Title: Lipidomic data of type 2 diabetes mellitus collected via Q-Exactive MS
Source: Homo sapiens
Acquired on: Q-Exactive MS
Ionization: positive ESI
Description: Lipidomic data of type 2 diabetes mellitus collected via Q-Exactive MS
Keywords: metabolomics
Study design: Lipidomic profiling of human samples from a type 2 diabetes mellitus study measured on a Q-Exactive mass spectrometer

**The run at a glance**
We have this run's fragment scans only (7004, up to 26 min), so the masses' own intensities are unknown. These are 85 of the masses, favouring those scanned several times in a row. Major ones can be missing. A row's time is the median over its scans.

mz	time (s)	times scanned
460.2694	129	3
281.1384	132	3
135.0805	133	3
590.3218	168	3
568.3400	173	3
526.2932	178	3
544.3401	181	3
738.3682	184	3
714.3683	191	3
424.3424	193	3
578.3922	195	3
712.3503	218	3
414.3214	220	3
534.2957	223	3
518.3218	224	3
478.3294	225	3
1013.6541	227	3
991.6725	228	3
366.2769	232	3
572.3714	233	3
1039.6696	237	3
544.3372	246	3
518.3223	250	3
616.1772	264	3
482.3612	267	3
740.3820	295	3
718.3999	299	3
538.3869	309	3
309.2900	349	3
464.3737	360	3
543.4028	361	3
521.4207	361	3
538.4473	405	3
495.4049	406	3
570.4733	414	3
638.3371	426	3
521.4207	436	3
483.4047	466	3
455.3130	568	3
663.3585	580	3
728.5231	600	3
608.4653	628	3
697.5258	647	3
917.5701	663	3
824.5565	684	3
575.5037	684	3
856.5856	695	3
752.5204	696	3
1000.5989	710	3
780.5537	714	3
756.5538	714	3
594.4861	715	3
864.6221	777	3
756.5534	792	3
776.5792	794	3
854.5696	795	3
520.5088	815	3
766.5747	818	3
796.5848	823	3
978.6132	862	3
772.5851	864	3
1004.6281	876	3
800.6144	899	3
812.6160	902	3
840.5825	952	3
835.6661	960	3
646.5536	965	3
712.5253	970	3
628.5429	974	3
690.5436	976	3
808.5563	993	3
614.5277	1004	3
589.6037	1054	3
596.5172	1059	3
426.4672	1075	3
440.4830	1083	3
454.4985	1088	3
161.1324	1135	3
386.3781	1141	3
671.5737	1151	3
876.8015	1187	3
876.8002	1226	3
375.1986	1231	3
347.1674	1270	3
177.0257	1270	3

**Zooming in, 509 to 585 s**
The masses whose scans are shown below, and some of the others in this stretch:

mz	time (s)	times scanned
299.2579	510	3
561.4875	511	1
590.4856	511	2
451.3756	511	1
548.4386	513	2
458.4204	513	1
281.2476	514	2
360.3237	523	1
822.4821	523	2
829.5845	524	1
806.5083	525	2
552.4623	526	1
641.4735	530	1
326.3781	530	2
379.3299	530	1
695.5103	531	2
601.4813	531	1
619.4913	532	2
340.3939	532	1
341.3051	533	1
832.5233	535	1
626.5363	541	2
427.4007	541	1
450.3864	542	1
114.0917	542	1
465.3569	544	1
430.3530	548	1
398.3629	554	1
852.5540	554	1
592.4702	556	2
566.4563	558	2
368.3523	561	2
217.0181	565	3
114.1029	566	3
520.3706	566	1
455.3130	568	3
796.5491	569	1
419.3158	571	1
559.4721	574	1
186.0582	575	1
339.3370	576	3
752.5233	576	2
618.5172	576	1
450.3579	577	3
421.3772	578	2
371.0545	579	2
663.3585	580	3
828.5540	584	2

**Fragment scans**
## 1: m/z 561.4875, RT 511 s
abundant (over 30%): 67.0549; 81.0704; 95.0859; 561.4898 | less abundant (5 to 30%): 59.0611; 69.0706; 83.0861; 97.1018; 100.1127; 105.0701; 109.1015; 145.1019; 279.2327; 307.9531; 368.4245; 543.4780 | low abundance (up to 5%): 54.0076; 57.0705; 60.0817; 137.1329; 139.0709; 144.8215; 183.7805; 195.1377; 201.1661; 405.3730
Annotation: Composition C36H65O4+; not identified further.
Assigned peaks: 57.0705 C4H9+; 67.0549 C5H7+; 69.0706 C5H9+; 81.0704 C6H9+; 83.0861 C6H11+; 95.0859 C7H11+; 97.1018 C7H13+; 105.0701 C8H9+; 109.1015 C8H13+; 137.1329 C10H17+; 145.1019 C11H13+; 195.1377 C12H19O2+; 279.2327 C18H31O2+; 405.3730 C27H49O2+ loss of C9H16O2; 543.4780 C36H63O3+ loss of H2O; 561.4898 C36H65O4+ precursor

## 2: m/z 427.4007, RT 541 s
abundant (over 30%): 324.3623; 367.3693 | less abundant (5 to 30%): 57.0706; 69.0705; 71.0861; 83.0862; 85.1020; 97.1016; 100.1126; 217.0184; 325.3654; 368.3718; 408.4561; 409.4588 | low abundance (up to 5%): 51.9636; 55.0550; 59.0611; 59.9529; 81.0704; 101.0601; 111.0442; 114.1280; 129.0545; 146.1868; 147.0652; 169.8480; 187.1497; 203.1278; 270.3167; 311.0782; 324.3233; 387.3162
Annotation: Fragments with one fitting formula: 100.1126 C6H14N+, 97.1016 C7H13+, 85.1020 C6H13+, 83.0862 C6H11+, 71.0861 C5H11+, 69.0705 C5H9+, 57.0706 C4H9+.

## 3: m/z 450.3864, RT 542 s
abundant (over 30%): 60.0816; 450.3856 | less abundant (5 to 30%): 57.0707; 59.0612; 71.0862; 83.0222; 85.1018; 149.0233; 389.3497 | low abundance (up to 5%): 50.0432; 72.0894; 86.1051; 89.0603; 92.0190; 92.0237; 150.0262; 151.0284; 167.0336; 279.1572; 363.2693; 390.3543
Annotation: Fragments with one fitting formula: 149.0233 C8H5O3+, 85.1018 C6H13+, 71.0862 C5H11+. Often a marker: 149.0233 (phthalate); isomers are possible.

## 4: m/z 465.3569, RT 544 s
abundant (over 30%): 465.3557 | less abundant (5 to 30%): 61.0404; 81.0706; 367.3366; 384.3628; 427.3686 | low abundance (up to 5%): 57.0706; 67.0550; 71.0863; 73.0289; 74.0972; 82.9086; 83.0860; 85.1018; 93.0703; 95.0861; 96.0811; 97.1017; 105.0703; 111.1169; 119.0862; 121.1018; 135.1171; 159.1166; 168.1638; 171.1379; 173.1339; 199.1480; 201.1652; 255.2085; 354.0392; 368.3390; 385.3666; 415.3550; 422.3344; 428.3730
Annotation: Fragments with one fitting formula: 135.1171 C10H15+, 121.1018 C9H13+, 119.0862 C9H11+, 111.1169 C8H15+, 105.0703 C8H9+, 97.1017 C7H13+, 96.0811 C6H10N+, 95.0861 C7H11+, 93.0703 C7H9+, 85.1018 C6H13+, 83.0860 C6H11+, 81.0706 C6H9+, 74.0972 C4H12N+, 73.0289 C3H5O2+, 67.0550 C5H7+.

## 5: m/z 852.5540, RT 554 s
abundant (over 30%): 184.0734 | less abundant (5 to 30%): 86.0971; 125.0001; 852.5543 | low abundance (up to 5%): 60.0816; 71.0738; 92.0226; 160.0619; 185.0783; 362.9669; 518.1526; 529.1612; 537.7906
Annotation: [M+H]+ of PC 42:11, C50H78NO8P (rule-based lipid annotation).
Assigned peaks: 86.0971 C5H12N+; 125.0001 C2H6O4P+; 184.0734 C5H15NO4P+; 852.5543 C50H79NO8P+ precursor

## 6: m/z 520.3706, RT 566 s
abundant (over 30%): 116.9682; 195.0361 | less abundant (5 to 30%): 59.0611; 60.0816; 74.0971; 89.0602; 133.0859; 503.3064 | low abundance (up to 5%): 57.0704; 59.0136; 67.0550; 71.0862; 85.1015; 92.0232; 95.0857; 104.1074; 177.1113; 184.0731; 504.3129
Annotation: Fragments with one fitting formula: 133.0859 C6H13O3+, 89.0602 C4H9O2+, 74.0971 C4H12N+, 59.0611 C2H7N2+. Often a marker: 89.0602 (polyethylene glycol unit); isomers are possible.

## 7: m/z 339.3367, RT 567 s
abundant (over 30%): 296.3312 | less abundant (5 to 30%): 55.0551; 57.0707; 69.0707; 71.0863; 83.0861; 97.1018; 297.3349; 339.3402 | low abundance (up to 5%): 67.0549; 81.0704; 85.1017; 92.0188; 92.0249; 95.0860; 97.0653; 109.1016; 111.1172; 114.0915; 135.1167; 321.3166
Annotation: Composition C21H43N2O+; not identified further.

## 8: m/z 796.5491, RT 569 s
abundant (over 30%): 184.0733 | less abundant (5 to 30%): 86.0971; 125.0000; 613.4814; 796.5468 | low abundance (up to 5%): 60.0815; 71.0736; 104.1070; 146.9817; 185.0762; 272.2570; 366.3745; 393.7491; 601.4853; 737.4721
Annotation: Likely formula C44H78NO9P ([M+H]+, ion C44H79NO9P+). Class: Glycerophospholipids.
Assigned peaks: 86.0971 C5H12N+; 125.0000 C2H6O4P+; 184.0733 C5H15NO4P+; 613.4814 C32H70O8P+ loss of C12H9NO; 796.5468 C44H79NO9P+ precursor

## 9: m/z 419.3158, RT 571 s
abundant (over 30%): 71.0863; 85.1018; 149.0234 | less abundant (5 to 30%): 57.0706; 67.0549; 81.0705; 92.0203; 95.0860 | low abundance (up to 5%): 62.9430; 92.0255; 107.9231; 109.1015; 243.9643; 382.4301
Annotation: Likely formula C26H42O4 ([M+H]+, ion C26H43O4+).
Assigned peaks: 57.0706 C4H9+; 67.0549 C5H7+; 71.0863 C5H11+; 81.0705 C6H9+; 85.1018 C6H13+; 95.0860 C7H11+; 109.1015 C8H13+; 149.0234 C8H5O3+

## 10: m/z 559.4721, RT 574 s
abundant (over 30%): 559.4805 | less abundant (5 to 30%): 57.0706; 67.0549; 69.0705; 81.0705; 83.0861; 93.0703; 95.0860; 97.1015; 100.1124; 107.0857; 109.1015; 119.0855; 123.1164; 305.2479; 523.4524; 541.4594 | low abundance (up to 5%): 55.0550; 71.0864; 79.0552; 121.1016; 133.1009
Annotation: Neutral losses: 2 H2O to 523.4524. Fragments with one fitting formula: 121.1016 C9H13+, 119.0855 C9H11+, 109.1015 C8H13+, 107.0857 C8H11+, 100.1124 C6H14N+, 97.1015 C7H13+, 95.0860 C7H11+, 93.0703 C7H9+, 83.0861 C6H11+, 81.0705 C6H9+, 69.0705 C5H9+, 67.0549 C5H7+.

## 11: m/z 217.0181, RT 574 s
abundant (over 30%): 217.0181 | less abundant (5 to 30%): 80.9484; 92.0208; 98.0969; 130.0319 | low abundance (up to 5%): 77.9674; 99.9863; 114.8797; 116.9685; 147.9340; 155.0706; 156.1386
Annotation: Likely inorganic or metal-containing ion. This scan alone may not settle the call.

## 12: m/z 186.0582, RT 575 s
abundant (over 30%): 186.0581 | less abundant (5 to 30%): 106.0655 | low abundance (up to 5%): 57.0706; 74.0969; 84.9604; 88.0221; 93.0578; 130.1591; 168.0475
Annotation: Tentative composition C8H12NO2S+.
Assigned peaks: 57.0706 C4H9+ loss of C4H3NO2S; 88.0221 C3H6NS+ loss of C5H6O2; 93.0578 C6H7N+•; 106.0655 C7H8N+ loss of CH4O2S; 168.0475 C8H10NOS+ loss of H2O; 186.0581 C8H12NO2S+ precursor

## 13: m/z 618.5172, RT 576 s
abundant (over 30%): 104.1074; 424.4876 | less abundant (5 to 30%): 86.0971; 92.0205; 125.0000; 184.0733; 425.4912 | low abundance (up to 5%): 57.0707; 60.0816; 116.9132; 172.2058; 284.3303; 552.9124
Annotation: Fragments with one fitting formula: 104.1074 C5H14NO+, 86.0971 C5H12N+. Often a marker: 104.1074 (choline); isomers are possible.

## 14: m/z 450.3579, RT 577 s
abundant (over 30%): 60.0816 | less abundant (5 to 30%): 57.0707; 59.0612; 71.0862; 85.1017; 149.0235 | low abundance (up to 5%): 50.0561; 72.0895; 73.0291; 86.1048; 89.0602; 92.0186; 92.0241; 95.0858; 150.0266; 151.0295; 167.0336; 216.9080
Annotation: Tentative composition C27H48NO4+. This ion alone may not settle the call.
Assigned peaks: 57.0707 C4H9+; 71.0862 C5H11+; 85.1017 C6H13+; 149.0235 C8H5O3+; 167.0336 C8H7O4+

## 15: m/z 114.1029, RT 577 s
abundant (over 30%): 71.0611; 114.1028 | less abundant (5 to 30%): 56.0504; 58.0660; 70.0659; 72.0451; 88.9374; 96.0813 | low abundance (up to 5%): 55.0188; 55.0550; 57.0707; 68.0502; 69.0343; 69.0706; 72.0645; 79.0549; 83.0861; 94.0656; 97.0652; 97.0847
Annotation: Likely formula C5H11N3 ([M+H]+, ion C5H12N3+).
Assigned peaks: 56.0504 C3H6N+ loss of C2H6N2; 58.0660 C3H8N+ loss of C2H4N2; 70.0659 C4H8N+ loss of CH4N2; 71.0611 C3H7N2+ loss of C2H5N; 114.1028 C5H12N3+ precursor

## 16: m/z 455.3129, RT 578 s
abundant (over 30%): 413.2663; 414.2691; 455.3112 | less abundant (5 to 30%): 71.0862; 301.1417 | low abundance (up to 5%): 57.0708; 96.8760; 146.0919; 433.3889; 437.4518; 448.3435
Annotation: Neutral losses: C3H6 to 413.2663. Fragments with one fitting formula: 71.0862 C5H11+.

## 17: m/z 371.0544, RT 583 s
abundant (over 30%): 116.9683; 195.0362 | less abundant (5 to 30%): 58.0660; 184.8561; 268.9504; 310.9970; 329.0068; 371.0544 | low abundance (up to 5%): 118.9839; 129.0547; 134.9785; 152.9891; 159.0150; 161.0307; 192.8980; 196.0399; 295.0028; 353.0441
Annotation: Likely metal adduct ion.

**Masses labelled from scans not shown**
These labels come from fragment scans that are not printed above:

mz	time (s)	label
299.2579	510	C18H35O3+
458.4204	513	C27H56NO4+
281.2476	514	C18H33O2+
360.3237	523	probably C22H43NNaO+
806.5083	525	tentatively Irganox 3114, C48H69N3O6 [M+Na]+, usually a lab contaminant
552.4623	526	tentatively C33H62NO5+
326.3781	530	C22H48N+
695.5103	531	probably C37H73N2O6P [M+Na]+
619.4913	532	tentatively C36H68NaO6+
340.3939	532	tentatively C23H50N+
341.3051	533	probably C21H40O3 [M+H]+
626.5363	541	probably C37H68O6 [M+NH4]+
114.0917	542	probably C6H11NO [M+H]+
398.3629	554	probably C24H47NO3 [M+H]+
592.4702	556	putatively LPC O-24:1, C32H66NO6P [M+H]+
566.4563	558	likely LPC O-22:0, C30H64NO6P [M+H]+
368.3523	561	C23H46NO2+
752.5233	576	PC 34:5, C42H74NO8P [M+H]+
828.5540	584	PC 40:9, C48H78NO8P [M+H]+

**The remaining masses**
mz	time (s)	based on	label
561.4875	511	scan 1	C36H65O4+
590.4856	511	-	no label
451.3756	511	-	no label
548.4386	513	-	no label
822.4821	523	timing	probably [M+K]+ of the molecule that gives 806.5083 (tentatively Irganox 3114), usually a lab contaminant
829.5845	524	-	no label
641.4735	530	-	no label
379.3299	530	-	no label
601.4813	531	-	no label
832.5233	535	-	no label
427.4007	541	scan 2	no label
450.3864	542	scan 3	no label
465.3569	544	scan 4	no label
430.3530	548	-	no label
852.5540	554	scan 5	PC 42:11, C50H78NO8P [M+H]+
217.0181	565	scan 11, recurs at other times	probably an inorganic or metal-containing ion (perhaps background, or a peak's tail)
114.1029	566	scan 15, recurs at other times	probably C5H11N3 [M+H]+ (perhaps background, or a peak's tail)
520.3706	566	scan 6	no label
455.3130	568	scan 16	no label
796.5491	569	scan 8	probably C44H78NO9P [M+H]+
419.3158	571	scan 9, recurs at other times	probably C26H42O4 [M+H]+ (perhaps background, or a peak's tail)
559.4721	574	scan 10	no label
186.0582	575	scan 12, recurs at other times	tentatively C8H12NO2S+ (perhaps background, or a peak's tail)
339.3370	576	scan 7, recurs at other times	probably C21H43N2O+ (perhaps background, or a peak's tail)
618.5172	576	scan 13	no label
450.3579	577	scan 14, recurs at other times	tentatively C27H48NO4+ (perhaps background, or a peak's tail)
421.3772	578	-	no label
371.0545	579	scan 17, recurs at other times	probably a metal adduct ion (perhaps background, or a peak's tail)
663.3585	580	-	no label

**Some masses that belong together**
- At 525 s, 2 masses probably come from one molecule, tentatively Irganox 3114 (C48H69N3O6), usually a lab contaminant: 806.5083 [M+Na]+ and 822.4821 [M+K]+.